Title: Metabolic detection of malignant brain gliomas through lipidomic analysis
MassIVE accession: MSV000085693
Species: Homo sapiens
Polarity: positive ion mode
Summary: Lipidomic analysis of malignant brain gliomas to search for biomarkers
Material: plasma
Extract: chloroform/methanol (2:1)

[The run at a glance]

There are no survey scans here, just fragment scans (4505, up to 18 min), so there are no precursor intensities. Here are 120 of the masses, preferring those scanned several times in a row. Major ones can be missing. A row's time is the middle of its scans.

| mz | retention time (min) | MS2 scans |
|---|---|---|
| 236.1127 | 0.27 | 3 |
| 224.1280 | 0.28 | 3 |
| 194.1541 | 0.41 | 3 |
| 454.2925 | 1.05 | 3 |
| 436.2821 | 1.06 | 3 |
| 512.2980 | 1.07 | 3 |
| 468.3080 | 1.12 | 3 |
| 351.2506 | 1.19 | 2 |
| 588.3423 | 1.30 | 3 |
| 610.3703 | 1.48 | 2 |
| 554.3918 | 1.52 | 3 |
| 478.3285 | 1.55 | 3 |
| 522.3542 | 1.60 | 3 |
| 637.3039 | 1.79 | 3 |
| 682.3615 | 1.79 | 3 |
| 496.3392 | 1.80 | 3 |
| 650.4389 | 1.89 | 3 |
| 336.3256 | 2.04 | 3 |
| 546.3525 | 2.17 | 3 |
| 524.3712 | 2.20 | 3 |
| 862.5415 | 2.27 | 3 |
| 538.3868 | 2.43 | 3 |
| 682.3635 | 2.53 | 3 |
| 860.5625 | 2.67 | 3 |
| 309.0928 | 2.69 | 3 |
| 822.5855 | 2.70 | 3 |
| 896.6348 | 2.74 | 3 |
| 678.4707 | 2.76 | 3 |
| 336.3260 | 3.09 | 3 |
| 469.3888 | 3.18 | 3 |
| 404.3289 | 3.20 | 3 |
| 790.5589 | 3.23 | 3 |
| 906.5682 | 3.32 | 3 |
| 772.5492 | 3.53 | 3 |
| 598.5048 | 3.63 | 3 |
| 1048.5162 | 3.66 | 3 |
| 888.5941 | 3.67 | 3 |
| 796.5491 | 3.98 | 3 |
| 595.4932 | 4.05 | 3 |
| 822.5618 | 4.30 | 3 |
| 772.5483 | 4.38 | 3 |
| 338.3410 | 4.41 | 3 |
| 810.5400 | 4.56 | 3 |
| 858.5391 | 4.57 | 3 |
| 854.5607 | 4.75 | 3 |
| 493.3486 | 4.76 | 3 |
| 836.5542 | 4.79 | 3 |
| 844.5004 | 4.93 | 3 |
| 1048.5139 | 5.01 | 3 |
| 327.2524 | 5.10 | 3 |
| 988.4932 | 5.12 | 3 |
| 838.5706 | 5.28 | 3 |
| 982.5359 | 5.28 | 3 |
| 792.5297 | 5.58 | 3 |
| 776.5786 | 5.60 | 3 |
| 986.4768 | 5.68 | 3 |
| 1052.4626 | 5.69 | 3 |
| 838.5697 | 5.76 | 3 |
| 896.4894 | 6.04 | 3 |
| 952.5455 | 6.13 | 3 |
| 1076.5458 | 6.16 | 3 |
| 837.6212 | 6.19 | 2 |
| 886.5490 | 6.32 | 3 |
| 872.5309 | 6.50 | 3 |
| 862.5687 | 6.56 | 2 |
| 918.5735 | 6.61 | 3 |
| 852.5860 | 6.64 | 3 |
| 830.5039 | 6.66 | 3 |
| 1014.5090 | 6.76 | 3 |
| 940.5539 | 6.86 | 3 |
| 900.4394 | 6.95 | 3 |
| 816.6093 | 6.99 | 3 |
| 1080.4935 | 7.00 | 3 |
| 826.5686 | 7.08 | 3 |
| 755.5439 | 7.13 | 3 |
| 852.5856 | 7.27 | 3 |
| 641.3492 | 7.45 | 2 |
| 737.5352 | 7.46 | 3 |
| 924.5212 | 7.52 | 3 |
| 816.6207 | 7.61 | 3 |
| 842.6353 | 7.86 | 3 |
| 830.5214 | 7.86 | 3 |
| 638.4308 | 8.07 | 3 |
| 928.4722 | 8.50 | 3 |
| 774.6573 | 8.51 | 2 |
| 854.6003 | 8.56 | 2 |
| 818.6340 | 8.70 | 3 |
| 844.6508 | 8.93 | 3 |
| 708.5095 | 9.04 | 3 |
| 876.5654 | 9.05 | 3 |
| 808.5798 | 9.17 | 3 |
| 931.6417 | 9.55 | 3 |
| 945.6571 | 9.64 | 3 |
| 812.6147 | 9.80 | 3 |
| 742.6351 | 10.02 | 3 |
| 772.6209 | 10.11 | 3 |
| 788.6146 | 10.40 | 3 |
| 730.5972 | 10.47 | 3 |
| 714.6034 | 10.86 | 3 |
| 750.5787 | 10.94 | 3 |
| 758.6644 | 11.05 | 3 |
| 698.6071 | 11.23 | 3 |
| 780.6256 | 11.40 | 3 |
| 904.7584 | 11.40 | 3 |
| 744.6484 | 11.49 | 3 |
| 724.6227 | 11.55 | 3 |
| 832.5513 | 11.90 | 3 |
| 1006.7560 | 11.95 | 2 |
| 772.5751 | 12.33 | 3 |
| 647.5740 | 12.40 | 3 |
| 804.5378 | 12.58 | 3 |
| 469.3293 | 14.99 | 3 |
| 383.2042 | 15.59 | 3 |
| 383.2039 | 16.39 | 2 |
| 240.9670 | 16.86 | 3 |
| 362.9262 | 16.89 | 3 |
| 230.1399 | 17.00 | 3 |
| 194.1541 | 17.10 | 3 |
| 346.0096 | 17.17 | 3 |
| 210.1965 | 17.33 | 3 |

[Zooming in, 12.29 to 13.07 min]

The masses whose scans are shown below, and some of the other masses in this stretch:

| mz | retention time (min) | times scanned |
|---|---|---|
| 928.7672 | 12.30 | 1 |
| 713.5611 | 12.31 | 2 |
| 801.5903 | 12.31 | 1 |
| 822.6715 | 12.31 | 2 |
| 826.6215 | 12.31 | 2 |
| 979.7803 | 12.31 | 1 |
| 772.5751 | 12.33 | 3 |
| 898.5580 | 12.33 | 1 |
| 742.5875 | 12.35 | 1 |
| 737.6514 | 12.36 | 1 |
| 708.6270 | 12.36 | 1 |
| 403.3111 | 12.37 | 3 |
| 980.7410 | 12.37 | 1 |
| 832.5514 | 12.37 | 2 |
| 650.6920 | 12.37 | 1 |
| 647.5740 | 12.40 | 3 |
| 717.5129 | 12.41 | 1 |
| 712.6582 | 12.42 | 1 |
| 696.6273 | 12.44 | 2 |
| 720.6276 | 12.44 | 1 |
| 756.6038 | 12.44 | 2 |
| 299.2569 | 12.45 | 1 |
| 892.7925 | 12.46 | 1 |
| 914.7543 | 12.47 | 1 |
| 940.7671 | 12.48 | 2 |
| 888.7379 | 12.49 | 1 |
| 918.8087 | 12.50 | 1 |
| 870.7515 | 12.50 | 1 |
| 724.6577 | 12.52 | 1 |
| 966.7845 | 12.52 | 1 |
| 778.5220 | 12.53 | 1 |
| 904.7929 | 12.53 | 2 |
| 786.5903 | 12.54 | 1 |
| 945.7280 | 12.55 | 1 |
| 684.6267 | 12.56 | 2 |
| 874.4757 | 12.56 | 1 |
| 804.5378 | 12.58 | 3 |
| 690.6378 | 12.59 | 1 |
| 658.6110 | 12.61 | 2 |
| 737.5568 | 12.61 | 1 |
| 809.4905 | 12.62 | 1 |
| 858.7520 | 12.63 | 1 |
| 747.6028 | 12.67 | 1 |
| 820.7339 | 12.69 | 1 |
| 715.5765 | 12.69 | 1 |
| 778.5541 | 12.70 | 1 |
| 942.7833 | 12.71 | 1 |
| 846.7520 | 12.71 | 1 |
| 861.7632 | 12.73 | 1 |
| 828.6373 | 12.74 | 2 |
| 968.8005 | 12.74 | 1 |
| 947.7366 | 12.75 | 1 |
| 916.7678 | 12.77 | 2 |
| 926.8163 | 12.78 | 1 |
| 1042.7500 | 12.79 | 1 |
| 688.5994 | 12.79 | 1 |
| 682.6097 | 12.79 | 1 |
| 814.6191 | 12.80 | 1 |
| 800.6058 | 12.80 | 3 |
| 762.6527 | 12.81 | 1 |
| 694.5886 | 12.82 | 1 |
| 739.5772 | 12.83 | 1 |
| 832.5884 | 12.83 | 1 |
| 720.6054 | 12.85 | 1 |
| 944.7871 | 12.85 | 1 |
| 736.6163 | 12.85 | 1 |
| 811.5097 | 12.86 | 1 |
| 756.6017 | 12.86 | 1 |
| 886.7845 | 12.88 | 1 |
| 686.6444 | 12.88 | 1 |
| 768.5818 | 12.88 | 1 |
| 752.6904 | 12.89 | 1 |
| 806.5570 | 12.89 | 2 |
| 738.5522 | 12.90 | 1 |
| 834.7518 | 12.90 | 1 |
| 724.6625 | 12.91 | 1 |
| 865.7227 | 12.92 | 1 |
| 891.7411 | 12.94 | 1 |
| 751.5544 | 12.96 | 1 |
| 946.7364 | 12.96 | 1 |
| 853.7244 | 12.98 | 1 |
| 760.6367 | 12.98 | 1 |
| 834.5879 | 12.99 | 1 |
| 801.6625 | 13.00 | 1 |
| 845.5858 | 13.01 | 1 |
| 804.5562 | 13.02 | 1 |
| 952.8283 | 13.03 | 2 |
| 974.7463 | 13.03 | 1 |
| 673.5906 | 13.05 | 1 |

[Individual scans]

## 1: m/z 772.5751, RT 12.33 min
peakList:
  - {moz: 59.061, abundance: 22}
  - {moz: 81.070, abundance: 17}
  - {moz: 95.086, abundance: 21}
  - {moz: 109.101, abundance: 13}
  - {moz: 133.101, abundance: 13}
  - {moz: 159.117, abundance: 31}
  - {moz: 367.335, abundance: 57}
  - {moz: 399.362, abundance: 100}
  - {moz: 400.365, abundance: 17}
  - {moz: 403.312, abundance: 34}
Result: Fragments with one fitting formula: 159.117 C12H15+, 133.101 C10H13+, 109.101 C8H13+, 95.086 C7H11+, 81.070 C6H9+, 59.061 C2H7N2+. No formula scored well. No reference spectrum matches.

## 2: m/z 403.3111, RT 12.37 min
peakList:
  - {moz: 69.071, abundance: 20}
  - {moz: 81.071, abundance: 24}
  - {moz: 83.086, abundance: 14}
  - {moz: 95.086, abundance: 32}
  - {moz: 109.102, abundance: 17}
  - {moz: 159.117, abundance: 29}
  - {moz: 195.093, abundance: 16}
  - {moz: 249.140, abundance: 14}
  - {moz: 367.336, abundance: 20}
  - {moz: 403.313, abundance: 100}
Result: Mass differences fit HCl to 367.336. Fragments with one fitting formula: 159.117 C12H15+, 109.102 C8H13+, 95.086 C7H11+, 83.086 C6H11+, 81.071 C6H9+, 69.071 C5H9+. Formula candidates: C28H39N2+ 0.15. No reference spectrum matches.

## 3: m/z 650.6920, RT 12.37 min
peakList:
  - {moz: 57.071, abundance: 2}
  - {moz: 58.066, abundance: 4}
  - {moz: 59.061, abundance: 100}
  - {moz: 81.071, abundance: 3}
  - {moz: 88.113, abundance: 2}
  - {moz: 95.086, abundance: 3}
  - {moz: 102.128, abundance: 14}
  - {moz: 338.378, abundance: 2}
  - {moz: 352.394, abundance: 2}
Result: Fragments with one fitting formula: 102.128 C6H16N+, 59.061 C2H7N2+. Formula candidates: C42H88N3O+ 0.19. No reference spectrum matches.

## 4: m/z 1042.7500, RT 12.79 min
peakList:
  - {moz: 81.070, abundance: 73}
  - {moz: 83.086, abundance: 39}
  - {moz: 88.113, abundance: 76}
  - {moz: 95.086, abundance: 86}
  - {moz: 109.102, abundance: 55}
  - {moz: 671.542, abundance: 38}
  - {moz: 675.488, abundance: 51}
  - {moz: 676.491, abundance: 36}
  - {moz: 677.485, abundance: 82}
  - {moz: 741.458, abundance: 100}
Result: Fragments with one fitting formula: 109.102 C8H13+, 95.086 C7H11+, 88.113 C5H14N+, 83.086 C6H11+, 81.070 C6H9+. No formula scored well. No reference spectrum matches.

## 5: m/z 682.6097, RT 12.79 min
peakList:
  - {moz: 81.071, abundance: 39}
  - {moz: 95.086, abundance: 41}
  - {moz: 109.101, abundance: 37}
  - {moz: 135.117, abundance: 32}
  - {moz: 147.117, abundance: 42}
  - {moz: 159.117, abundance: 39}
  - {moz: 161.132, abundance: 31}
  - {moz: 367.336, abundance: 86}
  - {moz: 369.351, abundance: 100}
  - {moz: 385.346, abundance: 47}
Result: Likely formula C45H76O3 ([M+NH4]+, ion C45H80NO3+). (p = 0.74). Class: Steroids and steroid derivatives.
Assigned peaks: 385.346 = C27H45O+; 369.351 = C27H45+; 367.336 = C27H43+; 161.132 = C12H17+; 159.117 = C12H15+; 147.117 = C11H15+; 135.117 = C10H15+; 109.101 = C8H13+; 95.086 = C7H11+; 81.071 = C6H9+

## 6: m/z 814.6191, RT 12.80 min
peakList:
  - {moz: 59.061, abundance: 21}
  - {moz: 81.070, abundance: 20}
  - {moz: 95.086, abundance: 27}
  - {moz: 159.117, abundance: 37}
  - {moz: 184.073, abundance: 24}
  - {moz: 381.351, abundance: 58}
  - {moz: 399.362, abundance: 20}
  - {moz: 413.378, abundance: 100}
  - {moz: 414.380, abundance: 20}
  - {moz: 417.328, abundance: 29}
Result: Fragments with one fitting formula: 159.117 C12H15+, 95.086 C7H11+, 81.070 C6H9+, 59.061 C2H7N2+. No formula scored well. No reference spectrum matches.

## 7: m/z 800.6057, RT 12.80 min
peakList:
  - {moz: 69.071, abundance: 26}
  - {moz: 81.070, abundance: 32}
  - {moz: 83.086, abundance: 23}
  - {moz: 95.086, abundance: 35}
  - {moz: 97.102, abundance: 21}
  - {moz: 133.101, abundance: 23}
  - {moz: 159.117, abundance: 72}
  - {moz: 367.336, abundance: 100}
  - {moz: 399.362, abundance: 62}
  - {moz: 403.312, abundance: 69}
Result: Fragments with one fitting formula: 159.117 C12H15+, 133.101 C10H13+, 97.102 C7H13+, 95.086 C7H11+, 83.086 C6H11+, 81.070 C6H9+, 69.071 C5H9+. No formula scored well. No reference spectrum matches.

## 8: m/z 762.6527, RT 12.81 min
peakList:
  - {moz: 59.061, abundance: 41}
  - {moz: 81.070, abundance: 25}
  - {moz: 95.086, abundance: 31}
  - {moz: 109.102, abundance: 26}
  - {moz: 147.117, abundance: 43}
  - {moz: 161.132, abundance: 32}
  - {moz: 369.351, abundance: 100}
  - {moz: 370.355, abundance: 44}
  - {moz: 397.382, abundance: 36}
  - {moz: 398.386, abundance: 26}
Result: Fragments with one fitting formula: 161.132 C12H17+, 147.117 C11H15+, 109.102 C8H13+, 95.086 C7H11+, 81.070 C6H9+, 59.061 C2H7N2+. No formula scored well. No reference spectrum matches.

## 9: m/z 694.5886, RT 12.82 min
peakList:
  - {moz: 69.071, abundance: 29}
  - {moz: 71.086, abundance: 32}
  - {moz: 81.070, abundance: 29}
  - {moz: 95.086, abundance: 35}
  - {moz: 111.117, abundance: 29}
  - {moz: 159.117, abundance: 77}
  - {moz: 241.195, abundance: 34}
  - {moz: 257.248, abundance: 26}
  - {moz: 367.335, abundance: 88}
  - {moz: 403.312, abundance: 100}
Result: Likely formula C43H77ClO3 ([M+NH4]+, ion C43H81ClNO3+). (p = 0.80). Class: Steroids and steroid derivatives.
Structure candidates for C43H77ClO3 [M+NH4]+, most likely first: CCCCCCCCCCCCCCCC(=O)OC1CCC2(C)C3CCC4(C)C(C(C)CCCC(C)C)CCC4C3CC(Cl)C2(O)C1 (in silico): 0.11; CCCCCCCCCCCCCCCC(=O)OC1CC2C3CCC(C(C)CCCC(C)C)C3(C)CCC2C2(C)CCC(Cl)CC12O (in silico): 0.04; other: 0.85
Assigned peaks: 367.335 = C27H43+; 257.248 = C16H33O2+; 241.195 = C18H25+; 159.117 = C12H15+; 111.117 = C8H15+; 95.086 = C7H11+; 81.070 = C6H9+; 71.086 = C5H11+; 69.071 = C5H9+

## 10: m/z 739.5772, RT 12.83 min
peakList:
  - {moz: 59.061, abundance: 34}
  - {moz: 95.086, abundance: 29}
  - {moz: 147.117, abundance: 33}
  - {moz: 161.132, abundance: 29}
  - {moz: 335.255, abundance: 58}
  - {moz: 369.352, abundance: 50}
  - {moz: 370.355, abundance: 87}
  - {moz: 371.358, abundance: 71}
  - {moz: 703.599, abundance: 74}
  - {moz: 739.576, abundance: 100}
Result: Fragments with one fitting formula: 161.132 C12H17+, 147.117 C11H15+, 95.086 C7H11+, 59.061 C2H7N2+. No formula scored well. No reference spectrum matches.

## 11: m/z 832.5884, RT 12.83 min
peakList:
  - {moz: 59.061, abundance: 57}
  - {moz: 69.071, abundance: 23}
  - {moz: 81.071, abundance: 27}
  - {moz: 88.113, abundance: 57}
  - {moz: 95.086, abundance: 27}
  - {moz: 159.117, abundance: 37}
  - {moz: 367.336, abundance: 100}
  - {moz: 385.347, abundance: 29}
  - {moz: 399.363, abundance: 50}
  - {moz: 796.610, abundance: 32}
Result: Fragments with one fitting formula: 159.117 C12H15+, 95.086 C7H11+, 88.113 C5H14N+, 81.071 C6H9+, 69.071 C5H9+, 59.061 C2H7N2+. No formula scored well. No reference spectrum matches.

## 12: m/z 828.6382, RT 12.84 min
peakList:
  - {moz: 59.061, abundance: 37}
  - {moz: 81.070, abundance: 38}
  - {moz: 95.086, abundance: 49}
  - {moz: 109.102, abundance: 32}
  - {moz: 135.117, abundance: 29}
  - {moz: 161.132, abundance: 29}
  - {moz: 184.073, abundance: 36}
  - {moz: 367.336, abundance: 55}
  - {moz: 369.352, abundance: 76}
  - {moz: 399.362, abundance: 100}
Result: Fragments with one fitting formula: 161.132 C12H17+, 135.117 C10H15+, 109.102 C8H13+, 95.086 C7H11+, 81.070 C6H9+, 59.061 C2H7N2+. No formula scored well. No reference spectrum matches.

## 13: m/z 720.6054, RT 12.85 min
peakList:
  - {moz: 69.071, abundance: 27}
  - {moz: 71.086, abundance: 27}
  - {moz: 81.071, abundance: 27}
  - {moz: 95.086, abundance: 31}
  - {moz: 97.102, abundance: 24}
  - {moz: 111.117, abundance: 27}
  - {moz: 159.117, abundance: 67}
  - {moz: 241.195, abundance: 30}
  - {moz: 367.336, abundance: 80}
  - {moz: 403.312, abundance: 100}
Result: Fragments with one fitting formula: 159.117 C12H15+, 111.117 C8H15+, 97.102 C7H13+, 95.086 C7H11+, 81.071 C6H9+, 71.086 C5H11+, 69.071 C5H9+. Formula candidates: C44H83NO4P+ 0.09. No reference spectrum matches.

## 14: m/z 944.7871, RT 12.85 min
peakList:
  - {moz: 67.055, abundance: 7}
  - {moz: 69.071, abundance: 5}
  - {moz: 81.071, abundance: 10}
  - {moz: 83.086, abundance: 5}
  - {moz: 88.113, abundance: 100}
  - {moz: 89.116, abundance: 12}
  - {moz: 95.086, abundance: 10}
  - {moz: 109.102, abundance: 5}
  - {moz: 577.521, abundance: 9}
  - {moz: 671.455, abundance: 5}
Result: Ion formula probably C56H107NNaO8+. Another ion of the same compound would help confirm this. (p = 0.61).
Assigned peaks: 109.102 = C8H13+; 95.086 = C7H11+; 88.113 = C5H14N+; 83.086 = C6H11+; 81.071 = C6H9+; 69.071 = C5H9+; 67.055 = C5H7+

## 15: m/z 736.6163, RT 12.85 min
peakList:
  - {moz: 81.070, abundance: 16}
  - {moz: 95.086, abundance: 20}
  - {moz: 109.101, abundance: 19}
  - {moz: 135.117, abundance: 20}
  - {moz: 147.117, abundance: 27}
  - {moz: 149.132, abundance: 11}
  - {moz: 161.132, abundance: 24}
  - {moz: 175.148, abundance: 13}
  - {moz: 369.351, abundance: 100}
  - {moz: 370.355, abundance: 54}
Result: Fragments with one fitting formula: 161.132 C12H17+, 149.132 C11H17+, 147.117 C11H15+, 135.117 C10H15+, 109.101 C8H13+, 95.086 C7H11+, 81.070 C6H9+. No formula scored well. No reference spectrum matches.

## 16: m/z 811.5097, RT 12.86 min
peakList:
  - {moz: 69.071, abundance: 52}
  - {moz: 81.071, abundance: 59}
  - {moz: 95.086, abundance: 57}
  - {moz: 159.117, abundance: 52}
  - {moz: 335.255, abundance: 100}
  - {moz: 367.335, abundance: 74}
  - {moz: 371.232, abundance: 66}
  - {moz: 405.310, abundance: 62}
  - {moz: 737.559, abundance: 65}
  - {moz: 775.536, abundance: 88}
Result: Mass differences fit HCl to 775.536. Fragments with one fitting formula: 159.117 C12H15+, 95.086 C7H11+, 81.071 C6H9+, 69.071 C5H9+. No formula scored well. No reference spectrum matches.

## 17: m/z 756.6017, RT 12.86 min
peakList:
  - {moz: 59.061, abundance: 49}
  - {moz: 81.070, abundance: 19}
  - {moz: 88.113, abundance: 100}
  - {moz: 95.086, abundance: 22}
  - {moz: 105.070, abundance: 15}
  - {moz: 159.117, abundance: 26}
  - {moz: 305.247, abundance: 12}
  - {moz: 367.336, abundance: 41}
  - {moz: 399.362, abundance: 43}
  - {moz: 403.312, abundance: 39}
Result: Fragments with one fitting formula: 159.117 C12H15+, 105.070 C8H9+, 95.086 C7H11+, 88.113 C5H14N+, 81.070 C6H9+, 59.061 C2H7N2+. No formula scored well. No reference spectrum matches.

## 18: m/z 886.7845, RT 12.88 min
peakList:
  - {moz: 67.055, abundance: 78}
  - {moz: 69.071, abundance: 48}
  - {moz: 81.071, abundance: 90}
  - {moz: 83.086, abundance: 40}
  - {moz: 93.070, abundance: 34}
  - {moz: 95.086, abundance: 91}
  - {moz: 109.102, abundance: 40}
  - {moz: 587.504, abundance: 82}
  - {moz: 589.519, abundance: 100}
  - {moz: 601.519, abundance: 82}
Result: Lipid: TG 53:4 (C56H100O6, [M+NH4]+). Sum composition; the individual chains are not resolved.
Assigned peaks: 601.519 = C39H69O4+; 589.519 = C38H69O4+; 587.504 = C38H67O4+; 109.102 = C8H13+; 95.086 = C7H11+; 93.070 = C7H9+; 83.086 = C6H11+; 81.071 = C6H9+; 69.071 = C5H9+; 67.055 = C5H7+

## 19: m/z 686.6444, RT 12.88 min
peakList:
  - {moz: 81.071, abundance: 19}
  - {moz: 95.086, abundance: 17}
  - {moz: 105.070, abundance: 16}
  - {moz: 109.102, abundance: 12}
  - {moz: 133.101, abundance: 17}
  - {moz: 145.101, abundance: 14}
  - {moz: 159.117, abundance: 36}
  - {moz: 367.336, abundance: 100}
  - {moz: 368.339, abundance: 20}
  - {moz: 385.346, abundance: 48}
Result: [M+NH4]+ of C45H80O3; a weak lead is CCCCCCCCCCCCCCCCCC(=O)OC1CCC2(C)C3CCC4(C)C(C(C)CCCC(C)C)CCC4C3CC3OC32C1 or something close to it. (p = 0.52). Class: Steroids and steroid derivatives.
Structure candidates for C45H80O3 [M+NH4]+, most likely first: CCCCCCCCCCCCCCCCCC(=O)OC1CCC2(C)C3CCC4(C)C(C(C)CCCC(C)C)CCC4C3CC3OC32C1: 0.19; CCCCCCCCCCCCCCCCCC(=O)OC1CC(O)CC2=CCC3C4CCC(C(C)CCCC(C)C)C4(C)CCC3C21C: 0.08; CCCCCCCCCCCCCCCCCC(=O)OC1CCC2(C)C(=CC(O)C3C2CCC2(C)C(C(C)CCCC(C)C)CCC32)C1: 0.05; other: 0.68
Assigned peaks: 385.346 = C27H45O+; 367.336 = C27H43+; 159.117 = C12H15+; 145.101 = C11H13+; 133.101 = C10H13+; 109.102 = C8H13+; 105.070 = C8H9+; 95.086 = C7H11+; 81.071 = C6H9+

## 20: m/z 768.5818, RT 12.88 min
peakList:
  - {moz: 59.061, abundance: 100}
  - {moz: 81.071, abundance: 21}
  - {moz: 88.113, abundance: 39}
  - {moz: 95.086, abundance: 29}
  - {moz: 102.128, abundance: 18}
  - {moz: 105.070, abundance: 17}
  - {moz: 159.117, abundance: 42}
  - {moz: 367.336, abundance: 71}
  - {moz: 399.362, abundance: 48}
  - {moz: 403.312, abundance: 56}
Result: Fragments with one fitting formula: 159.117 C12H15+, 105.070 C8H9+, 102.128 C6H16N+, 95.086 C7H11+, 88.113 C5H14N+, 81.071 C6H9+, 59.061 C2H7N2+. No formula scored well. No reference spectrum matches.

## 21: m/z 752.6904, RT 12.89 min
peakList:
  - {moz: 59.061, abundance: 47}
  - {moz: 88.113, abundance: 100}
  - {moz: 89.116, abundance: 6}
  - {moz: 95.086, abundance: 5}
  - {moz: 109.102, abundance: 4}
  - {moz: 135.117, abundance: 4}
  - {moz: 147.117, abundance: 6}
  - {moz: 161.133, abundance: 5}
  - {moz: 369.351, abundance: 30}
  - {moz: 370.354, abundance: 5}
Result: Ion formula probably C50H90NO3+. (p = 0.74).
Assigned peaks: 369.351 = C27H45+; 161.133 = C12H17+; 147.117 = C11H15+; 109.102 = C8H13+; 95.086 = C7H11+

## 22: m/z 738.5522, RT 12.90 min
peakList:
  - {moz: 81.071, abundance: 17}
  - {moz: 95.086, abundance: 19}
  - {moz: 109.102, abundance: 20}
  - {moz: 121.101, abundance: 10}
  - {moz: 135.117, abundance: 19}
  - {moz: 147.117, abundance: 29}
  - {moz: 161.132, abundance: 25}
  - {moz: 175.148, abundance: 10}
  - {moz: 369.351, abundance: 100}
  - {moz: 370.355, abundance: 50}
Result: Fragments with one fitting formula: 161.132 C12H17+, 147.117 C11H15+, 135.117 C10H15+, 121.101 C9H13+, 109.102 C8H13+, 95.086 C7H11+, 81.071 C6H9+. No formula scored well. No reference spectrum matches.

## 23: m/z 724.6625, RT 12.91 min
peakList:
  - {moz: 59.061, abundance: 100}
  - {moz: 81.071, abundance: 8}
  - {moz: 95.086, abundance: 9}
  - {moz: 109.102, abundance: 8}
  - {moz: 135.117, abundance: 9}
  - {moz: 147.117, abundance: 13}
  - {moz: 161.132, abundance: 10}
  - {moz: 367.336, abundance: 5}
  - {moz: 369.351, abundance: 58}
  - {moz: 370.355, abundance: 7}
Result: Ion formula C48H86NO3+; adduct and structure open. Some main peaks are unassigned, so the spectrum may be mixed.

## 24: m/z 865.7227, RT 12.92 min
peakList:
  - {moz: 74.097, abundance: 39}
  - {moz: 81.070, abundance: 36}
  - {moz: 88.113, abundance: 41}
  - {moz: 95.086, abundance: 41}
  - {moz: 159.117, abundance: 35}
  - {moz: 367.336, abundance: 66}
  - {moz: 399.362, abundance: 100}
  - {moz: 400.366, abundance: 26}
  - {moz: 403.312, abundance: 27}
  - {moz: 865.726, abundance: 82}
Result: Likely formula C54H98O6 ([M+Na]+, ion C54H98NaO6+). (p = 0.85). Class: Glycerolipids. A better scan would help confirm this.
Assigned peaks: 865.726 = C54H98NaO6+ precursor; 159.117 = C12H15+; 95.086 = C7H11+; 81.070 = C6H9+

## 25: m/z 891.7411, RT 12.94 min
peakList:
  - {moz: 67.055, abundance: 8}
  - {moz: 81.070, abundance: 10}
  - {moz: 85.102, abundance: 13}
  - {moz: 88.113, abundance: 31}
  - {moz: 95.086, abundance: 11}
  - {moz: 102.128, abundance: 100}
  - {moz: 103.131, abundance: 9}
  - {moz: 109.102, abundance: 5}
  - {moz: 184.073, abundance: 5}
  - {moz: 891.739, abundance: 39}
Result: Comes out with scan 18, and the two masses fit one molecule, C56H100O6, as [M+NH4]+ there and [M+Na]+ here. That would make the ion C56H100NaO6+.

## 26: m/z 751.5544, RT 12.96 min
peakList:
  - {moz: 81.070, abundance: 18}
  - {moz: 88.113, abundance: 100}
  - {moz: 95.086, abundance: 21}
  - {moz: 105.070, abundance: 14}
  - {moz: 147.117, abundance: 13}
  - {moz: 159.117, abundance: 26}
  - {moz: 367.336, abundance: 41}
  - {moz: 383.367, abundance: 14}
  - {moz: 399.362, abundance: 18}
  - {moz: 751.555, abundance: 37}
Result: Fragments with one fitting formula: 159.117 C12H15+, 147.117 C11H15+, 105.070 C8H9+, 95.086 C7H11+, 88.113 C5H14N+, 81.070 C6H9+. No formula scored well. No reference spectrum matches.

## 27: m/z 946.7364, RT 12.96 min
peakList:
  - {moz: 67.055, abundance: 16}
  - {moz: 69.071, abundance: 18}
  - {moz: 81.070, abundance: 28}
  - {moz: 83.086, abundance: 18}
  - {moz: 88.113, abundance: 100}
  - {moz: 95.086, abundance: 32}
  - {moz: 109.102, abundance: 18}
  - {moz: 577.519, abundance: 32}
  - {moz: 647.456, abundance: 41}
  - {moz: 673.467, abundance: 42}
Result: Fragments with one fitting formula: 109.102 C8H13+, 95.086 C7H11+, 88.113 C5H14N+, 83.086 C6H11+, 81.070 C6H9+, 69.071 C5H9+, 67.055 C5H7+. No formula scored well. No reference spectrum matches.

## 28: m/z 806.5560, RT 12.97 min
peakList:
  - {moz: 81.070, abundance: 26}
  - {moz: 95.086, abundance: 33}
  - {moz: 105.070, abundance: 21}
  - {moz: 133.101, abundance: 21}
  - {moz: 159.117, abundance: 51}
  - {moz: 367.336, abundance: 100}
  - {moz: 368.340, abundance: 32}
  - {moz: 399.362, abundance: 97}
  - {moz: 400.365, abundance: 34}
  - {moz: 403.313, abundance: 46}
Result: Fragments with one fitting formula: 159.117 C12H15+, 133.101 C10H13+, 105.070 C8H9+, 95.086 C7H11+, 81.070 C6H9+. No formula scored well. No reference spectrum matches.

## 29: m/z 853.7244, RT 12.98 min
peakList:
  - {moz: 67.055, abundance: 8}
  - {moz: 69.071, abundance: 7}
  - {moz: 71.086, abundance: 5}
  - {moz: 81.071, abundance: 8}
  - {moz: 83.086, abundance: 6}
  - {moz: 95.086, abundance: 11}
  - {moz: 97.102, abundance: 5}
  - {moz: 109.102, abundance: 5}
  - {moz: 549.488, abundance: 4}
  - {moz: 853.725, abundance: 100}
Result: Likely formula C53H98O6 ([M+Na]+, ion C53H98NaO6+). (p = 0.72). Class: Glycerolipids.
Assigned peaks: 853.725 = C53H98NaO6+ precursor; 109.102 = C8H13+; 97.102 = C7H13+; 95.086 = C7H11+; 83.086 = C6H11+; 81.071 = C6H9+; 71.086 = C5H11+; 69.071 = C5H9+; 67.055 = C5H7+

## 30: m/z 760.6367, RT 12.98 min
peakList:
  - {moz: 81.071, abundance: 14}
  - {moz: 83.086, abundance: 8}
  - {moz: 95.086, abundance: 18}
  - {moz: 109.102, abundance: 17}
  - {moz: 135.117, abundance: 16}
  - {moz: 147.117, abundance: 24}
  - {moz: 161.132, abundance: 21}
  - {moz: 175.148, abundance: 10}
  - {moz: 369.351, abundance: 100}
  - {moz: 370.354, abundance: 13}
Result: Fragments with one fitting formula: 161.132 C12H17+, 147.117 C11H15+, 135.117 C10H15+, 109.102 C8H13+, 95.086 C7H11+, 83.086 C6H11+, 81.071 C6H9+. No formula scored well. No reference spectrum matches.

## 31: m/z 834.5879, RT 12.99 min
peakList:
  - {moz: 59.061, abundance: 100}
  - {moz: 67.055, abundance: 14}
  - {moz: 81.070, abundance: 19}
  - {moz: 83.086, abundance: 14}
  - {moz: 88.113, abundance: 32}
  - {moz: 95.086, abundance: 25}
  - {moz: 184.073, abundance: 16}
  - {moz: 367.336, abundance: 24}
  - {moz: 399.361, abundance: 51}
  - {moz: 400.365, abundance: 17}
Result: Fragments with one fitting formula: 95.086 C7H11+, 88.113 C5H14N+, 83.086 C6H11+, 81.070 C6H9+, 67.055 C5H7+, 59.061 C2H7N2+. No formula scored well. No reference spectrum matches.

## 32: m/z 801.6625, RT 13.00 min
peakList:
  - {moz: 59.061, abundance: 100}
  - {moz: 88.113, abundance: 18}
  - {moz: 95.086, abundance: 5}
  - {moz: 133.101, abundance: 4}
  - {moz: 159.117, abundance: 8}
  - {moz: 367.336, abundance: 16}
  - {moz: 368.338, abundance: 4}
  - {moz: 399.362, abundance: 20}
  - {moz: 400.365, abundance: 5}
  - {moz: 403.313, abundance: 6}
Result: Fragments with one fitting formula: 159.117 C12H15+, 95.086 C7H11+, 88.113 C5H14N+, 59.061 C2H7N2+. No formula scored well. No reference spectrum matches.

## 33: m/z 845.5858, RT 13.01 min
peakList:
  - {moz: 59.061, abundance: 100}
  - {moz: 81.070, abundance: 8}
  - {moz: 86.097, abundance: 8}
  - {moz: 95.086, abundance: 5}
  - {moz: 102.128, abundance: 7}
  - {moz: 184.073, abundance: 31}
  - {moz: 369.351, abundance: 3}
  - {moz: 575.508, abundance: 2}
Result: Fragments with one fitting formula: 102.128 C6H16N+, 95.086 C7H11+, 86.097 C5H12N+, 81.070 C6H9+, 59.061 C2H7N2+. No formula scored well. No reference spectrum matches.

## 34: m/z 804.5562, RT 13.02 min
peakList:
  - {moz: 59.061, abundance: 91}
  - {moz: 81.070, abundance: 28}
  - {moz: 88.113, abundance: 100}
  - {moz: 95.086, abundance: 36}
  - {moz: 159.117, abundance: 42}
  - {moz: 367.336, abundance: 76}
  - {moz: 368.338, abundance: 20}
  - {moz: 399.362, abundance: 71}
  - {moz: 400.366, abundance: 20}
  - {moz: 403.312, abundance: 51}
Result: Fragments with one fitting formula: 159.117 C12H15+, 95.086 C7H11+, 88.113 C5H14N+, 81.070 C6H9+, 59.061 C2H7N2+. No formula scored well. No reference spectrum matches.

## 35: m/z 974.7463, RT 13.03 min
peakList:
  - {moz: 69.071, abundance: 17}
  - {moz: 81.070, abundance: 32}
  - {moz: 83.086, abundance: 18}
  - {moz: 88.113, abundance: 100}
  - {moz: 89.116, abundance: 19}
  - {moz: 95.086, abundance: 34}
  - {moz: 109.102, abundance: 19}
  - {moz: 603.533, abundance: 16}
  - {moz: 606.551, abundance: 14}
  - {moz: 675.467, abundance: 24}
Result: Fragments with one fitting formula: 109.102 C8H13+, 95.086 C7H11+, 88.113 C5H14N+, 83.086 C6H11+, 81.070 C6H9+, 69.071 C5H9+. No formula scored well. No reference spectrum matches.

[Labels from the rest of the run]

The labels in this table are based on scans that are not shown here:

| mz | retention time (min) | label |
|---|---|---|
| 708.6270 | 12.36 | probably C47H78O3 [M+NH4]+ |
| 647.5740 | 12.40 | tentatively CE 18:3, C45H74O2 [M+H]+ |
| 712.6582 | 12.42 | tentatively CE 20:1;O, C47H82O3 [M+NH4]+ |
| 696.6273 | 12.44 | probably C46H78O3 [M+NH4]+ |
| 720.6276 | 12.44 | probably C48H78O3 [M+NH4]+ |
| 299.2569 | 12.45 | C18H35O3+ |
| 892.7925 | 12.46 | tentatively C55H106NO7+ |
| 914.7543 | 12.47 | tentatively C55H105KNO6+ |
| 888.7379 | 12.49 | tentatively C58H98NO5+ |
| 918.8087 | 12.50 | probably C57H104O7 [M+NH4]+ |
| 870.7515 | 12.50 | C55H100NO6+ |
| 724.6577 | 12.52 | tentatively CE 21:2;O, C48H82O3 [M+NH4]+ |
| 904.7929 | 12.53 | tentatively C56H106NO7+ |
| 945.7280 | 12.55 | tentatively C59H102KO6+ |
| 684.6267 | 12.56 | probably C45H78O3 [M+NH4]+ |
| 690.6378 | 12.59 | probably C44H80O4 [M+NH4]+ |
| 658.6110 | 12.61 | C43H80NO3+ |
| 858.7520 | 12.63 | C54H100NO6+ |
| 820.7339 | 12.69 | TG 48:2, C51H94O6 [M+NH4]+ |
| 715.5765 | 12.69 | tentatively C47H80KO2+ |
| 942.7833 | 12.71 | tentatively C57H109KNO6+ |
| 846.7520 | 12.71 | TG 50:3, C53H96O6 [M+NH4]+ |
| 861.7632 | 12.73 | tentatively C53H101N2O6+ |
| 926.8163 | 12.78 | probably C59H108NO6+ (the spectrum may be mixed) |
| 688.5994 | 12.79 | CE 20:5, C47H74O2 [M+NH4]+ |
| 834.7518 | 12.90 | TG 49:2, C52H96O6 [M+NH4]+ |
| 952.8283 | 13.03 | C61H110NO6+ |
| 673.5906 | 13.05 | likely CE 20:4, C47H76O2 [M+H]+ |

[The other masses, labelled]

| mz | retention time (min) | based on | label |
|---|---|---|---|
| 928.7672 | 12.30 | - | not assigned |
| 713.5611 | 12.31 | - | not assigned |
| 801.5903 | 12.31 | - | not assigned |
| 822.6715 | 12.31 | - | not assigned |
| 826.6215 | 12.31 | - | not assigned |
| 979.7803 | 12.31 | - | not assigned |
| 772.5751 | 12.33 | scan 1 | not assigned |
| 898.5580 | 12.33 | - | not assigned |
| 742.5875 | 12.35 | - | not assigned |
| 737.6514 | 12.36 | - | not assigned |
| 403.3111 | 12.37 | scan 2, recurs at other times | not assigned (perhaps background, or a peak's tail) |
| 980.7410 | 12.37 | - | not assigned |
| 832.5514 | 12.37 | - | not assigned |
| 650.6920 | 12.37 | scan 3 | not assigned |
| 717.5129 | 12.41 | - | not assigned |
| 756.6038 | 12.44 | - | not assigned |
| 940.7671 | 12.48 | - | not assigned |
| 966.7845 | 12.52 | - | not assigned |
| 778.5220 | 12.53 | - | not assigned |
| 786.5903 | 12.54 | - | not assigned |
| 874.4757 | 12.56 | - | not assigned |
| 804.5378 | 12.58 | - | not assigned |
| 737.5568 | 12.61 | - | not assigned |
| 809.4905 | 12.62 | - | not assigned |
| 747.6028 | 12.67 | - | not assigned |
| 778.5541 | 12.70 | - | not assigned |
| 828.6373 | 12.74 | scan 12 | not assigned |
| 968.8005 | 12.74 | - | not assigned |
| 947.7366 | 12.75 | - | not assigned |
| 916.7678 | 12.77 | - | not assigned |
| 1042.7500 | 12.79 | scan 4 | not assigned |
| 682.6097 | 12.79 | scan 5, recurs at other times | probably C45H76O3 [M+NH4]+ (perhaps background, or a peak's tail) |
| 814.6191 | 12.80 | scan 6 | not assigned |
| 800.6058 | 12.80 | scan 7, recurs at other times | not assigned (perhaps background, or a peak's tail) |
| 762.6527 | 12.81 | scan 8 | not assigned |
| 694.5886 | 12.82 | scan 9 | probably C43H77ClO3 [M+NH4]+ |
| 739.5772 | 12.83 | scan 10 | not assigned |
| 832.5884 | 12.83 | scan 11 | not assigned |
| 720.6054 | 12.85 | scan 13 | not assigned |
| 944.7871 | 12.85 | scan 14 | tentatively C56H107NNaO8+ |
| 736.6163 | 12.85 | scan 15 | not assigned |
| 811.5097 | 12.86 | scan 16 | not assigned |
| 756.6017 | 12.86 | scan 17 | not assigned |
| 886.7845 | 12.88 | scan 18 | TG 53:4, C56H100O6 [M+NH4]+ |
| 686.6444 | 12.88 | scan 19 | tentatively CCCCCCCCCCCCCCCCCC(=O)OC1CCC2(C)C3CCC4(C)C(C(C)CCCC(C)C)CCC4C3CC3OC32C1 or an isomer, C45H80O3 [M+NH4]+ |
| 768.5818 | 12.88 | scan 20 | not assigned |
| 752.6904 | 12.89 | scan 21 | tentatively C50H90NO3+ |
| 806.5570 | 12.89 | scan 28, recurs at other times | not assigned (perhaps background, or a peak's tail) |
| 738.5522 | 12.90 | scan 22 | not assigned |
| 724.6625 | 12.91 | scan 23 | probably C48H86NO3+ (the spectrum may be mixed) |
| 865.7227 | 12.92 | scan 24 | probably C54H98O6 [M+Na]+ |
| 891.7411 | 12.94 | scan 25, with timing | probably [M+Na]+ of the molecule that gives 886.7845 (TG 53:4) |
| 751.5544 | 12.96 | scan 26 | not assigned |
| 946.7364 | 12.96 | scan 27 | not assigned |
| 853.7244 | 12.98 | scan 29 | probably C53H98O6 [M+Na]+ |
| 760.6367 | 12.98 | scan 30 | not assigned |
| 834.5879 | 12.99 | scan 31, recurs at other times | not assigned (perhaps background, or a peak's tail) |
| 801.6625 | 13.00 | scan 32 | not assigned |
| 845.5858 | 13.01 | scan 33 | not assigned |
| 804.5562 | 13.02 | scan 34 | not assigned |
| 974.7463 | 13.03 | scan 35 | not assigned |

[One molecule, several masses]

- At 12.88 min, 2 masses probably come from one molecule, TG 53:4 (C56H100O6): 886.7845 [M+NH4]+ and 891.7411 [M+Na]+.